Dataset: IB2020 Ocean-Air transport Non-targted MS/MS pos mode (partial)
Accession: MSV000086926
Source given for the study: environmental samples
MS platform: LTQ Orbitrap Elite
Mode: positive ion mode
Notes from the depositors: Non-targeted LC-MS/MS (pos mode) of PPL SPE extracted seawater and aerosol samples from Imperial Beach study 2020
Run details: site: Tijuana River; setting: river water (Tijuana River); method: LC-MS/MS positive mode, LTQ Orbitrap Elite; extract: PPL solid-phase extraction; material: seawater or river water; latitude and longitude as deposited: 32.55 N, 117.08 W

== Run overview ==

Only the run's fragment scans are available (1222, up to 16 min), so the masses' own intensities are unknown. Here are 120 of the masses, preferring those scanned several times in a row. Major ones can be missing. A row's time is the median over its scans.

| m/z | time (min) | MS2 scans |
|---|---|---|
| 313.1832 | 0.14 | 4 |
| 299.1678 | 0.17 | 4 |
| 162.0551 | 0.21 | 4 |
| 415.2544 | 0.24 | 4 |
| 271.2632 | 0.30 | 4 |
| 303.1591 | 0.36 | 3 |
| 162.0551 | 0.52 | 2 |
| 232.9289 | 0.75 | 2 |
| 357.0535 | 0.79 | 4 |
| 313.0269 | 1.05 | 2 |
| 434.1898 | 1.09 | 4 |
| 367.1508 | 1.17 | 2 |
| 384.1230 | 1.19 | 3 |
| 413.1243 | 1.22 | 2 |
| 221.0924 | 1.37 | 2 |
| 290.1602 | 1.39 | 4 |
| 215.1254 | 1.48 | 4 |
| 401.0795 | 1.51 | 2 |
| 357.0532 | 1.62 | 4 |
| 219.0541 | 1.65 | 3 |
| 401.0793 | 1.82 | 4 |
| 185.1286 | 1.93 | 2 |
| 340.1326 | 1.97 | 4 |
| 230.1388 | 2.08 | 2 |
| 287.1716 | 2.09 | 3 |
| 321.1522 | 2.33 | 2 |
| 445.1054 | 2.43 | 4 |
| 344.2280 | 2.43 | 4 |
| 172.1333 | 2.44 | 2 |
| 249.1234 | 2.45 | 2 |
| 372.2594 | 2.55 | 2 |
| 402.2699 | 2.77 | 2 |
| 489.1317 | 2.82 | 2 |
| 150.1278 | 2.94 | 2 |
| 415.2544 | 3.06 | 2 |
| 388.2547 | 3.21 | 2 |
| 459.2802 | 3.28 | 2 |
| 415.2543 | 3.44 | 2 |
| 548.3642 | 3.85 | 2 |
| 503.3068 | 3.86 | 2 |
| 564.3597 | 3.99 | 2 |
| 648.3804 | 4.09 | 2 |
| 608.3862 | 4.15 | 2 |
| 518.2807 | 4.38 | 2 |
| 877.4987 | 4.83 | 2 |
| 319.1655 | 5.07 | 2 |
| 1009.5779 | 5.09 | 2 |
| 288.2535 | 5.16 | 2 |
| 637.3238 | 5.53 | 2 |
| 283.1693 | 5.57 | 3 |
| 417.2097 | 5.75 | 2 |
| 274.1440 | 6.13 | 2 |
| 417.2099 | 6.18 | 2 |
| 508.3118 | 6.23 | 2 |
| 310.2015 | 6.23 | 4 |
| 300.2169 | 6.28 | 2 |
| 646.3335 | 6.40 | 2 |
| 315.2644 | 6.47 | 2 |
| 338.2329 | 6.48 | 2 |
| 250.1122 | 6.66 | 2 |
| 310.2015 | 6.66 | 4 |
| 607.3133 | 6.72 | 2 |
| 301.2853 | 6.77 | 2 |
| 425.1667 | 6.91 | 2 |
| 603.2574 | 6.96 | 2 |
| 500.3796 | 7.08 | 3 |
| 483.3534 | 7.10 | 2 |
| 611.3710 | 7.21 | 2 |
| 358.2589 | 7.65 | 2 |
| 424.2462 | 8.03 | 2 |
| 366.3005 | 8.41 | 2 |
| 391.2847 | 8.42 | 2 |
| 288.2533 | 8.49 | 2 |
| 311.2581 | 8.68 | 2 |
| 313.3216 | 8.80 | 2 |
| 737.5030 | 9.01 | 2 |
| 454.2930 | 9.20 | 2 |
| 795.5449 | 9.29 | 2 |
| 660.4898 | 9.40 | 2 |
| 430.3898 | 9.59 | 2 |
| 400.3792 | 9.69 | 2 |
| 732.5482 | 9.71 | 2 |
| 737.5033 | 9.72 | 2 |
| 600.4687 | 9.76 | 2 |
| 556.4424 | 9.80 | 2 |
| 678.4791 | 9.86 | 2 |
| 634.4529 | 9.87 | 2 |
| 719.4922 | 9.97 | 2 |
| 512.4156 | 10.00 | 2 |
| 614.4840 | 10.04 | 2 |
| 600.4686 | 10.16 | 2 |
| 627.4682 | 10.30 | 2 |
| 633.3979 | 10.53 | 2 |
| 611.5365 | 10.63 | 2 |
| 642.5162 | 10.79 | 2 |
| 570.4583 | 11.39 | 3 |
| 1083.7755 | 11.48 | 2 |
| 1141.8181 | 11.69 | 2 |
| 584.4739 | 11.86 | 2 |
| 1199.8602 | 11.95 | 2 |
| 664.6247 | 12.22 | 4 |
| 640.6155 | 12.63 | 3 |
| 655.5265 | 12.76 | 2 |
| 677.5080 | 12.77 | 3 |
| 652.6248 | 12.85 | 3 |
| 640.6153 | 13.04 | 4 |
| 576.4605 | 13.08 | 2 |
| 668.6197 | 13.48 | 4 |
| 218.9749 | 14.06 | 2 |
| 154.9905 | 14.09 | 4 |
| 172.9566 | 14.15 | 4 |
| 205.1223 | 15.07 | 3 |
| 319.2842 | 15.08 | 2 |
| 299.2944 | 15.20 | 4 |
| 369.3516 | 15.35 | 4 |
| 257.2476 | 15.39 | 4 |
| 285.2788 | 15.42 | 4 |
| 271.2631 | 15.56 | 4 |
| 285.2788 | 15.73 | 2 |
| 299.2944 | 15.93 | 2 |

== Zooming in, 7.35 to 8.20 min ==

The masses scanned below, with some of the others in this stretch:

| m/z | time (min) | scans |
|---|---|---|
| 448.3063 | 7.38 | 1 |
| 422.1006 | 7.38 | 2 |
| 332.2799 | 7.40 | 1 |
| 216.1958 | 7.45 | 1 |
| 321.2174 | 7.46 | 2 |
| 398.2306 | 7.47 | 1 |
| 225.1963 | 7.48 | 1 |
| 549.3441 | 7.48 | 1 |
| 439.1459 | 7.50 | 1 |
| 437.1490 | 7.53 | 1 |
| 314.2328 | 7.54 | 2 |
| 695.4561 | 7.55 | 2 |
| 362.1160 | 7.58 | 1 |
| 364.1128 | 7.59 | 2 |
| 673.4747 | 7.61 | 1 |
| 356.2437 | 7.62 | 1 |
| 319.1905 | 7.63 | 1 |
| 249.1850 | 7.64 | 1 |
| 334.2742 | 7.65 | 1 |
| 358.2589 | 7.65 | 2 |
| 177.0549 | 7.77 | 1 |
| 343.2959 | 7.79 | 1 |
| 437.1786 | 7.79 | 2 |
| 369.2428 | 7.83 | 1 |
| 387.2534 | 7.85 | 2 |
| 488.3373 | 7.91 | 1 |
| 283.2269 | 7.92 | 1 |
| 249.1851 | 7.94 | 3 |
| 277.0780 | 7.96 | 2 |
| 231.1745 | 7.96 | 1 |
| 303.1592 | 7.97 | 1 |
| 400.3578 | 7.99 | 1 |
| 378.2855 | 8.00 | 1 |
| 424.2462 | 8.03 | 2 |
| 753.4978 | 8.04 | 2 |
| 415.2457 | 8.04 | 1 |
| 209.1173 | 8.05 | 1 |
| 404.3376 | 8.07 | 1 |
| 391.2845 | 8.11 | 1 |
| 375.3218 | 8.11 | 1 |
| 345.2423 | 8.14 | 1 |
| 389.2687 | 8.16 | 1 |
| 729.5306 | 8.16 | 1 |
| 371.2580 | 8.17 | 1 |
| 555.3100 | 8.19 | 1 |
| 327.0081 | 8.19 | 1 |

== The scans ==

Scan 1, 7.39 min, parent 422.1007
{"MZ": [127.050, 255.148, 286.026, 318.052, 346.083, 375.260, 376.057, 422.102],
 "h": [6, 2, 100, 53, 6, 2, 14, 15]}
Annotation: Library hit: O-Des[2-aminoethyl]-O-carboxymethyl dehydroamlodipine; C20H20ClNO7; [M+H]+; CCOC(=O)c1c(COCC(=O)O)nc(C)c(C(=O)OC)c1-c1ccccc1Cl.
Peak assignments: 422.102 C20H21ClNO7+ precursor; 376.057 C18H15ClNO6+ loss of C2H6O; 346.083 C18H17ClNO4+ from *Cc1nc(C)c(C(=O)OC)c(-c2ccccc2Cl)c1C(=O)OCC; 318.052 C16H13ClNO4+; 286.026 C15H9ClNO3+

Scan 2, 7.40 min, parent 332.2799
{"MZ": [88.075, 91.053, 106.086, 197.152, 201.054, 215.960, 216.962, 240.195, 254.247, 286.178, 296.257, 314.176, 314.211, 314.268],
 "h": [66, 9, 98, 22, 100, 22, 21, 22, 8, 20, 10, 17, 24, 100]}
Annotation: Likely formula C18H37NO4 ([M+H]+, ion C18H38NO4+).
Peak assignments: 314.268 C18H36NO3+ loss of H2O; 296.257 C18H34NO2+ loss of 2 H2O; 254.247 C16H32NO+ loss of C2H6O3; 106.086 C4H12NO2+; 91.053 C7H7+; 88.075 C4H10NO+

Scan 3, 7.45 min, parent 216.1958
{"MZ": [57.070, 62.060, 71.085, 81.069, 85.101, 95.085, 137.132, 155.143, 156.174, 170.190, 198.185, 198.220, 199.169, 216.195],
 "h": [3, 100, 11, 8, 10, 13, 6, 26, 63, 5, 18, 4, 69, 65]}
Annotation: [M+H]+ of C12H25NO2; best candidate, uncertain: NAE 10:0, CCCCCCCCCC(=O)NCCO.
Possible structures for C12H25NO2 [M+H]+ (probability): NAE 10:0, CCCCCCCCCC(=O)NCCO (64%); 1-(2-hydroxyethylamino)dec-1-en-2-ol, CCCCCCCCC(O)=CNCCO (3%); something else (33%)
Peak assignments: 216.195 C12H26NO2+ precursor; 199.169 C12H23O2+ loss of NH3; 198.185 C12H24NO+ loss of H2O; 170.190 C11H24N+ loss of CH2O2; 156.174 C10H22N+ loss of C2H4O2; 155.143 C10H19O+ loss of C2H7NO; 137.132 C10H17+; 95.085 C7H11+; 85.101 C6H13+; 81.069 C6H9+; 71.085 C5H11+; 62.060 C2H8NO+

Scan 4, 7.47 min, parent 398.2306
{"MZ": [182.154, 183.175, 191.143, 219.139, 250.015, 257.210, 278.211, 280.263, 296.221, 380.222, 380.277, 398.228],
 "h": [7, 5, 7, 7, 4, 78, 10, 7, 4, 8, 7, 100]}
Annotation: Lipid: LPE 12:0 (C17H36NO7P, [M+H]+).
Peak assignments: 398.228 C17H37NO7P+ precursor; 296.221 C17H30NO3+; 257.210 C15H29O3+; 191.143 C13H19O+

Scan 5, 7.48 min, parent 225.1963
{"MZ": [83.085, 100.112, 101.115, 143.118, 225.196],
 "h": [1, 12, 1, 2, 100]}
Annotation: [M+H]+ of C13H24N2O: Dicyclohexylurea, O=C(NC1CCCCC1)NC1CCCCC1.
Possible structures for C13H24N2O [M+H]+ (probability): Dicyclohexylurea, O=C(NC1CCCCC1)NC1CCCCC1 (98%); something else (2%)
Peak assignments: 225.196 C13H25N2O+ precursor; 143.118 C7H15N2O+ from *NC(=O)NC1CCCCC1; 100.112 C6H14N+ from *NC1CCCCC1; 83.085 C6H11+ from *C1CCCCC1

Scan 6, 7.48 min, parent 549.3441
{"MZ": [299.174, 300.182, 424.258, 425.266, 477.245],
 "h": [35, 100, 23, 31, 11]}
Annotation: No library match. Tentative formulas, best first: C32H45N4O4+ 0.14.

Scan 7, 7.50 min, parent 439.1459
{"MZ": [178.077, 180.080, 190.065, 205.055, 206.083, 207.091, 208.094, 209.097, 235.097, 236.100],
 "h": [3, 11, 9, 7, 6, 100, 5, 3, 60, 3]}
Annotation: Tentatively Losartan carboxylic acid, CCCCc1nc(Cl)c(C(=O)O)n1Cc1ccc(-c2ccccc2-c2nn[nH]n2)cc1 or a related isomer (C22H21ClN6O2, [M+H]+). The selected precursor is its M+2 isotope peak.

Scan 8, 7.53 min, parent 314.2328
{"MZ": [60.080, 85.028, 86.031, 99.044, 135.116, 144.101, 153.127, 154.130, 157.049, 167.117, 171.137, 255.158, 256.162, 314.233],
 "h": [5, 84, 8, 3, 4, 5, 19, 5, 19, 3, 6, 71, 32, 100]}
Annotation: CAR 10:1, C17H31NO4, [M+H]+; acylcarnitine by its class-specific fragments.
Peak assignments: 314.233 C17H32NO4+ precursor; 255.158 C14H23O4+ loss of C3H9N; 171.137 C10H19O2+; 157.049 C7H9O4+; 153.127 C10H17O+; 144.101 C7H14NO2+; 135.116 C10H15+; 85.028 C4H5O2+; 60.080 C3H10N+

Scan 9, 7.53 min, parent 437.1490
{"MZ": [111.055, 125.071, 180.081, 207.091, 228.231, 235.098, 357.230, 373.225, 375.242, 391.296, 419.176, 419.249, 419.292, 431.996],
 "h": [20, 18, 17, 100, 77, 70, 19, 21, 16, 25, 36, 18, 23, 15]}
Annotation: [M+H]+ of C22H21ClN6O2; best candidate, uncertain: Losartan carboxylic acid, CCCCc1nc(Cl)c(C(=O)O)n1Cc1ccc(-c2ccccc2-c2nn[nH]n2)cc1.

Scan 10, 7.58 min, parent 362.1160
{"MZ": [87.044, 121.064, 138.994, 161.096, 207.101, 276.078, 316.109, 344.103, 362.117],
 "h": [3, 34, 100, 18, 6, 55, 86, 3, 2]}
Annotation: Level 2: bezafibrate | C19H20ClNO4 | [M+H]+ | CC(C)(Oc1ccc(CCNC(=O)c2ccc(Cl)cc2)cc1)C(=O)O.
Peak assignments: 362.117 C19H21ClNO4+ precursor; 344.103 C19H19ClNO3+ loss of H2O; 316.109 C18H19ClNO2+ loss of CH2O2; 276.078 C15H15ClNO2+ from *Oc1ccc(CCNC(=O)c2ccc(Cl)cc2)cc1; 207.101 C12H15O3+ from *CCc1ccc(OC(C)(C)C(=O)O)cc1; 161.096 C11H13O+; 138.994 C7H4ClO+ from *C(=O)c1ccc(Cl)cc1; 121.064 C8H9O+; 87.044 C4H7O2+ from *C(C)(C)C(=O)O

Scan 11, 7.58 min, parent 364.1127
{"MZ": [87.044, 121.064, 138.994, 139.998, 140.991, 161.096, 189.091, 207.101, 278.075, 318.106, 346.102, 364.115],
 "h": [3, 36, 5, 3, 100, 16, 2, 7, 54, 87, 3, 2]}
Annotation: Tentative composition C19H21ClNO4+. The selected precursor is its M+2 isotope peak.

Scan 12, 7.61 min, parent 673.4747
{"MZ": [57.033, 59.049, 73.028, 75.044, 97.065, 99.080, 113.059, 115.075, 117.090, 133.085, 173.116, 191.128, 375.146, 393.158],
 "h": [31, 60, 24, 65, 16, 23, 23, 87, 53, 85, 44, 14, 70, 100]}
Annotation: Tentative composition C33H69O13+.
Possible structures for C33H68O13 [M+H]+ (probability): CC(COCC(C)OC(C)COCC(C)OC(C)CO)OCC(O)COCC(C)OCC(C)OC(C)COCC(C)OC(C)CO (18%); CC(O)COC(C)COC(C)COC(C)COC(C)COC(C)COC(C)COC(C)COC(C)COC(C)COCC(O)CO (in silico) (4%); CC(CO)OCC(C)OCC(C)OCC(C)OCC(C)OCC(C)OCC(C)OCC(C)OCC(C)OCC(C)OCC(O)CO (in silico) (4%); something else (74%)
Peak assignments: 393.158 C13H29O13+; 191.128 C9H19O4+; 173.116 C9H17O3+; 133.085 C6H13O3+; 117.090 C6H13O2+; 115.075 C6H11O2+; 113.059 C6H9O2+; 99.080 C6H11O+; 97.065 C6H9O+; 75.044 C3H7O2+; 73.028 C3H5O2+; 59.049 C3H7O+; 57.033 C3H5O+

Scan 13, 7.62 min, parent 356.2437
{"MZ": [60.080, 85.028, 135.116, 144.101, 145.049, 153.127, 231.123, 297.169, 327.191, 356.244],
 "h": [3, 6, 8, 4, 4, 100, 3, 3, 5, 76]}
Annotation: Tentative composition C19H34NO5+.
Peak assignments: 356.244 C19H34NO5+ precursor; 153.127 C10H17O+; 145.049 C6H9O4+; 135.116 C10H15+; 85.028 C4H5O2+

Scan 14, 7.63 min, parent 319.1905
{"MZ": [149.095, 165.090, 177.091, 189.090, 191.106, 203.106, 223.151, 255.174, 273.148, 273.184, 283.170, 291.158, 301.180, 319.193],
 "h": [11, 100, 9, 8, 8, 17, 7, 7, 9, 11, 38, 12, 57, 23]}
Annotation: Likely formula C19H26O4 ([M+H]+, ion C19H27O4+).
Possible structures for C19H26O4 [M+H]+ (probability): Cc1c(C)c2c(c(C)c1O)C=CC(C)(CCCC(C)C(=O)O)O2 (in silico) (12%); something else (88%)
Peak assignments: 291.158 C17H23O4+ loss of C2H4; 273.184 C18H25O2+ loss of CH2O2; 273.148 C17H21O3+ loss of C2H6O; 203.106 C13H15O2+; 191.106 C12H15O2+; 189.090 C12H13O2+; 177.091 C11H13O2+; 165.090 C10H13O2+; 149.095 C10H13O+

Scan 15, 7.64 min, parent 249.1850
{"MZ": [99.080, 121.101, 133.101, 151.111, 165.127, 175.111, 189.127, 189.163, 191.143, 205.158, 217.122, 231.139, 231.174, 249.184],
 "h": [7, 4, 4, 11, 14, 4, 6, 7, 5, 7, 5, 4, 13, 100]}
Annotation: Ion formula C16H25O2+; adduct and structure open.
Peak assignments: 249.184 C16H25O2+ precursor; 231.174 C16H23O+ loss of H2O; 205.158 C14H21O+ loss of C2H4O; 191.143 C13H19O+ loss of C3H6O; 189.163 C14H21+ loss of C2H4O2; 189.127 C13H17O+ loss of C3H8O; 175.111 C12H15O+ loss of C4H10O; 165.127 C11H17O+ loss of C5H8O; 151.111 C10H15O+ loss of C6H10O; 133.101 C10H13+; 121.101 C9H13+; 99.080 C6H11O+

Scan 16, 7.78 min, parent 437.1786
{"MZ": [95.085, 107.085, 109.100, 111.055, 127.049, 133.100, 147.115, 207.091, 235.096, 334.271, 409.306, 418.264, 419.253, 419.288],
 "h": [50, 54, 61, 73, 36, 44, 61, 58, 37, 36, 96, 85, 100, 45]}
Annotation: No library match. No confident formula. Low-mass fragments fit 127.049 C5H7N2O2+, 111.055 C5H7N2O+, 109.100 C8H13+, 107.085 C8H11+, 95.085 C7H11+.

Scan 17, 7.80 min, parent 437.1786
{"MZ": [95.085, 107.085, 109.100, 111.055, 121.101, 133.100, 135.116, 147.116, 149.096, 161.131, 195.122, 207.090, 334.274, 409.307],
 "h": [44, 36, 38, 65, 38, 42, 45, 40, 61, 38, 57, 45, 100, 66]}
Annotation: Tentative composition C20H30NaO9+.
Peak assignments: 195.122 C8H19O5+; 161.131 C12H17+; 149.096 C10H13O+; 147.116 C11H15+; 135.116 C10H15+; 133.100 C10H13+; 121.101 C9H13+; 109.100 C8H13+; 107.085 C8H11+; 95.085 C7H11+

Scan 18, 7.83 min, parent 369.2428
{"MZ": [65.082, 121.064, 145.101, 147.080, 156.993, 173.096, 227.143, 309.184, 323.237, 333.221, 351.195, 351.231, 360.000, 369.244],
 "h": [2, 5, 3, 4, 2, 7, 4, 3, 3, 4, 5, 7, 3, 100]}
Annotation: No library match. No confident formula. Precursor loses H2O to 351.231, 2 H2O to 333.221. Low-mass fragments fit 145.101 C11H13+, 121.064 C8H9O+.

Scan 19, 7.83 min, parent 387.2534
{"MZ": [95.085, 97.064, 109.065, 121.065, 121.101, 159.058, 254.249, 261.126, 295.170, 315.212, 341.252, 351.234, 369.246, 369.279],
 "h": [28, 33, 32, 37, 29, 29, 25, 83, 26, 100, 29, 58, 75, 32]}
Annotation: Ion formula C24H35O4+; adduct and structure open.

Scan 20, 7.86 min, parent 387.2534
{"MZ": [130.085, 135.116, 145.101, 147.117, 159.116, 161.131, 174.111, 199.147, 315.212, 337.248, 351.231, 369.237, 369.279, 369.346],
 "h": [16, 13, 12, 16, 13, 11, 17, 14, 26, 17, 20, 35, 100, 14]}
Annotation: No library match. No confident formula. Precursor loses 2 H2O to 351.231. Low-mass fragments fit 174.111 C8H16NO3+, 161.131 C12H17+, 159.116 C12H15+, 147.117 C11H15+, 145.101 C11H13+, 135.116 C10H15+, 130.085 C6H12NO2+.

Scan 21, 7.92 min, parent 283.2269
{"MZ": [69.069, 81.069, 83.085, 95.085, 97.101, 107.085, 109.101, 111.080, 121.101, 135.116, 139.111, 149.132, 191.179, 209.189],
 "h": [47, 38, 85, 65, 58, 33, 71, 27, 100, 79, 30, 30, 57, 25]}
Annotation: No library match. No confident formula. Low-mass fragments fit 149.132 C11H17+, 139.111 C9H15O+, 135.116 C10H15+, 121.101 C9H13+, 111.080 C7H11O+, 109.101 C8H13+, 107.085 C8H11+, 97.101 C7H13+, 95.085 C7H11+, 83.085 C6H11+, 81.069 C6H9+, 69.069 C5H9+.

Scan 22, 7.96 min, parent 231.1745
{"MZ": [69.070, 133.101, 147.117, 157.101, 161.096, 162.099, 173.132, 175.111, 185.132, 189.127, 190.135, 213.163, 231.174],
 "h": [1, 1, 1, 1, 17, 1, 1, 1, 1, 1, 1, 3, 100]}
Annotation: Ion formula C16H23O+; adduct and structure open.
Peak assignments: 231.174 C16H23O+ precursor; 213.163 C16H21+ loss of H2O; 189.127 C13H17O+ loss of C3H6; 185.132 C14H17+ loss of C2H6O; 175.111 C12H15O+ loss of C4H8; 173.132 C13H17+ loss of C3H6O; 161.096 C11H13O+ loss of C5H10; 147.117 C11H15+ loss of C5H8O; 133.101 C10H13+ loss of C6H10O

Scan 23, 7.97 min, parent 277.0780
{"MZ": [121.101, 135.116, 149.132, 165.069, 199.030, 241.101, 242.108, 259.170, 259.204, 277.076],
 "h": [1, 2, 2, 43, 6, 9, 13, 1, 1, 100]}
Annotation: Tentatively (2-Chlorophenyl)diphenylmethanol, OC(c1ccccc1)(c1ccccc1)c1ccccc1Cl or a related isomer (C19H15ClO, [M+H-H2O]+).
Possible structures for C19H15ClO [M+H-H2O]+ (probability): (2-Chlorophenyl)diphenylmethanol, OC(c1ccccc1)(c1ccccc1)c1ccccc1Cl (49%); (4-chlorophenyl)-diphenylmethanol, OC(c1ccccc1)(c1ccccc1)c1ccc(Cl)cc1 (3%); something else (48%)
Peak assignments: 277.076 C19H14Cl+ precursor; 242.108 C19H14+•; 241.101 C19H13+ loss of HCl; 199.030 C13H8Cl+ loss of C6H6; 165.069 C13H9+

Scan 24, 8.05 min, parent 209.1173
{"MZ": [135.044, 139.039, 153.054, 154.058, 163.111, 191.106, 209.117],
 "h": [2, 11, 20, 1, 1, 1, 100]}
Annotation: Ion formula C12H17O3+; adduct and structure open.
Peak assignments: 209.117 C12H17O3+ precursor; 191.106 C12H15O2+ loss of H2O; 153.054 C8H9O3+ loss of C4H8; 139.039 C7H7O3+ loss of C5H10; 135.044 C8H7O2+ loss of C4H10O

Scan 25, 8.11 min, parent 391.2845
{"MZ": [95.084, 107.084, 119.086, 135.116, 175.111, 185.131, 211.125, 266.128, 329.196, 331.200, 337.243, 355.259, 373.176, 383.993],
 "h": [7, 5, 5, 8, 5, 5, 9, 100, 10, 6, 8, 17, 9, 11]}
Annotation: Likely formula C24H38O4 ([M+H]+, ion C24H39O4+).

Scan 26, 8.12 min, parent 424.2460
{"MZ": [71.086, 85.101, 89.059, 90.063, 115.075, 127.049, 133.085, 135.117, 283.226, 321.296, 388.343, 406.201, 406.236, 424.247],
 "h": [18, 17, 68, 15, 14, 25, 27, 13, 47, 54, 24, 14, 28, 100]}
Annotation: Fragments are those of a lysophosphatidylethanolamine. Mass fits LPE 14:1, C19H38NO7P, as [M+H]+.
Peak assignments: 424.247 C19H39NO7P+ precursor; 283.226 C17H31O3+; 135.117 C10H15+; 133.085 C6H13O3+; 115.075 C6H11O2+; 89.059 C4H9O2+; 85.101 C6H13+; 71.086 C5H11+

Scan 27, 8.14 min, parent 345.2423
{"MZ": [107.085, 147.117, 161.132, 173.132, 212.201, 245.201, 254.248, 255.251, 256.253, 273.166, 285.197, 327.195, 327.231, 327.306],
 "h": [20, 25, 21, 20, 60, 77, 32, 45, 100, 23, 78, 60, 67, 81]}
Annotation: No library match. No confident formula. Precursor loses H2O to 327.231. Low-mass fragments fit 173.132 C13H17+, 161.132 C12H17+, 107.085 C8H11+.

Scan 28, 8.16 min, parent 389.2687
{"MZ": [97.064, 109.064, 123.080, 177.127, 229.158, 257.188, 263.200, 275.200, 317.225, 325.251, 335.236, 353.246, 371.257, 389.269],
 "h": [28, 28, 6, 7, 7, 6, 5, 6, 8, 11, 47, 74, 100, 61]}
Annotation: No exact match. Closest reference: hydroxyprogesterone, CC(=O)C1(O)CCC2C3CCC4=CC(=O)CCC4(C)C3CCC21C ([M+H]+ 331.2268), shifted by +58.0419 (+C3H6O). 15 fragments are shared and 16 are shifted. That gives C24H36O4 ([M+H]+). The scaffold is a hypothesis.
Peak assignments: 389.269 C24H37O4+ precursor; 371.257 C24H35O3+ loss of H2O; 353.246 C24H33O2+ loss of 2 H2O; 335.236 C24H31O+ loss of 3 H2O; 325.251 C23H33O+ loss of CH2O2 + H2O; 275.200 C18H27O2+; 263.200 C17H27O2+; 257.188 C18H25O+; 229.158 C16H21O+; 177.127 C12H17O+; 123.080 C8H11O+; 109.064 C7H9O+; 97.064 C6H9O+

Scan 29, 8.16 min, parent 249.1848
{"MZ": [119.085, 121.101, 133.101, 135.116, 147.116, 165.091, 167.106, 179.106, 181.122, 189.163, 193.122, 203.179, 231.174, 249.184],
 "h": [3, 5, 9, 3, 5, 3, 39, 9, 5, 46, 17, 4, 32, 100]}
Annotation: Likely formula C16H24O2 ([M+H]+, ion C16H25O2+).
Peak assignments: 249.184 C16H25O2+ precursor; 231.174 C16H23O+ loss of H2O; 203.179 C15H23+ loss of CH2O2; 193.122 C12H17O2+ loss of C4H8; 189.163 C14H21+ loss of C2H4O2; 181.122 C11H17O2+ loss of C5H8; 179.106 C11H15O2+ loss of C5H10; 167.106 C10H15O2+ loss of C6H10; 165.091 C10H13O2+ loss of C6H12; 147.116 C11H15+; 135.116 C10H15+; 133.101 C10H13+; 121.101 C9H13+; 119.085 C9H11+

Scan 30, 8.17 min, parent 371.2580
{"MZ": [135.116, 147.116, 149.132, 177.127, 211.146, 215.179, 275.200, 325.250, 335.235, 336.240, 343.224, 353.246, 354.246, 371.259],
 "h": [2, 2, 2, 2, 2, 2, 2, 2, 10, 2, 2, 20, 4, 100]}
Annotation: Elutes with scan 28, and together they fit one molecule, C24H36O4, as [M+H]+ there and [M+H-H2O]+ here. So this ion is probably C24H35O3+.
Peak assignments: 371.259 C24H35O3+ precursor; 353.246 C24H33O2+ loss of H2O; 343.224 C22H31O3+ loss of C2H4; 335.235 C24H31O+ loss of 2 H2O; 275.200 C18H27O2+ loss of C6H8O; 215.179 C16H23+; 177.127 C12H17O+; 149.132 C11H17+; 147.116 C11H15+; 135.116 C10H15+

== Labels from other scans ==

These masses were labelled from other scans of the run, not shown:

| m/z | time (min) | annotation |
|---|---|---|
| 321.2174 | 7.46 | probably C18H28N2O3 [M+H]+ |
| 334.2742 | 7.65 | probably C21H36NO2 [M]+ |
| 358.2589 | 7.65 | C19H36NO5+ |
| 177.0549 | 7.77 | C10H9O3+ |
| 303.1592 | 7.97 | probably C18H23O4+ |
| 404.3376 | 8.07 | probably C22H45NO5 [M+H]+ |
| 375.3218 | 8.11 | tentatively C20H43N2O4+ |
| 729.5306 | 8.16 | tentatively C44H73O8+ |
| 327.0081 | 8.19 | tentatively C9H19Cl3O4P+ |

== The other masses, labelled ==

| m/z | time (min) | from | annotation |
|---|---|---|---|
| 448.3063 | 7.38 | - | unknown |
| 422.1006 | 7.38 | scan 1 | putatively O-Des[2-aminoethyl]-O-carboxymethyl dehydroamlodipine, C20H20ClNO7 [M+H]+ |
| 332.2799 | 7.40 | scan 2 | probably C18H37NO4 [M+H]+ |
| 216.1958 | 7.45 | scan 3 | tentatively NAE 10:0, C12H25NO2 [M+H]+ |
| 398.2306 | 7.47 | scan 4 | LPE 12:0, C17H36NO7P [M+H]+ |
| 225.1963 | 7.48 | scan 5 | Dicyclohexylurea, C13H24N2O [M+H]+, usually a lab contaminant |
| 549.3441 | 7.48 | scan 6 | unknown |
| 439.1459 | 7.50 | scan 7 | perhaps an isotope peak of C22H22ClN6O2+ |
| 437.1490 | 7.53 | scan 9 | tentatively Losartan carboxylic acid, C22H21ClN6O2 [M+H]+ |
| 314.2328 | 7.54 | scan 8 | CAR 10:1, C17H31NO4 [M+H]+ |
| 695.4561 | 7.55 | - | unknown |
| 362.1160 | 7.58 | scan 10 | putatively bezafibrate, C19H20ClNO4 [M+H]+ |
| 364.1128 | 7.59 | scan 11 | perhaps an isotope peak of C19H21ClNO4+ |
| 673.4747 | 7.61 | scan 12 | tentatively C33H69O13+ |
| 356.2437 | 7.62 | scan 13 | tentatively C19H34NO5+ |
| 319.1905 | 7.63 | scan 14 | probably C19H26O4 [M+H]+ |
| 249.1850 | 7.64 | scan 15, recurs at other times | C16H25O2+ (perhaps background, or a peak's tail) |
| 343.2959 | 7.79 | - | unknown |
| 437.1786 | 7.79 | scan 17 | tentatively C20H30NaO9+ |
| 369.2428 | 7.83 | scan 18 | unknown |
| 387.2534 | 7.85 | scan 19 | probably C24H35O4+ |
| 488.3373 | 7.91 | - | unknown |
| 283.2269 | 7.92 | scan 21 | unknown |
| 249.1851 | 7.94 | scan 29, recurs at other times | probably C16H24O2 [M+H]+ (perhaps background, or a peak's tail) |
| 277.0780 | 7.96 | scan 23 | tentatively (2-Chlorophenyl)diphenylmethanol or an isomer, C19H15ClO [M+H-H2O]+ |
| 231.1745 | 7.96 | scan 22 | C16H23O+ |
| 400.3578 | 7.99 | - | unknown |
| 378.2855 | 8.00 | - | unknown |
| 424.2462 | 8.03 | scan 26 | LPE 14:1, C19H38NO7P [M+H]+ |
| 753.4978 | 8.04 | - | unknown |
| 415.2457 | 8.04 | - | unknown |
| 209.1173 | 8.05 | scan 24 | C12H17O3+ |
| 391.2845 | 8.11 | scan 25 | probably C24H38O4 [M+H]+ |
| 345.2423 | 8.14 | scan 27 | unknown |
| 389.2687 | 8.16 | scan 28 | probably C24H36O4 [M+H]+ |
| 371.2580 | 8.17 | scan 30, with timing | probably [M+H-H2O]+ of the molecule that gives 389.2687 (C24H36O4) |
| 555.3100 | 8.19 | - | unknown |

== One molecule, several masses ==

- At 8.16 min, 2 masses probably come from one molecule, C24H36O4: 389.2687 [M+H]+ and 371.2580 [M+H-H2O]+.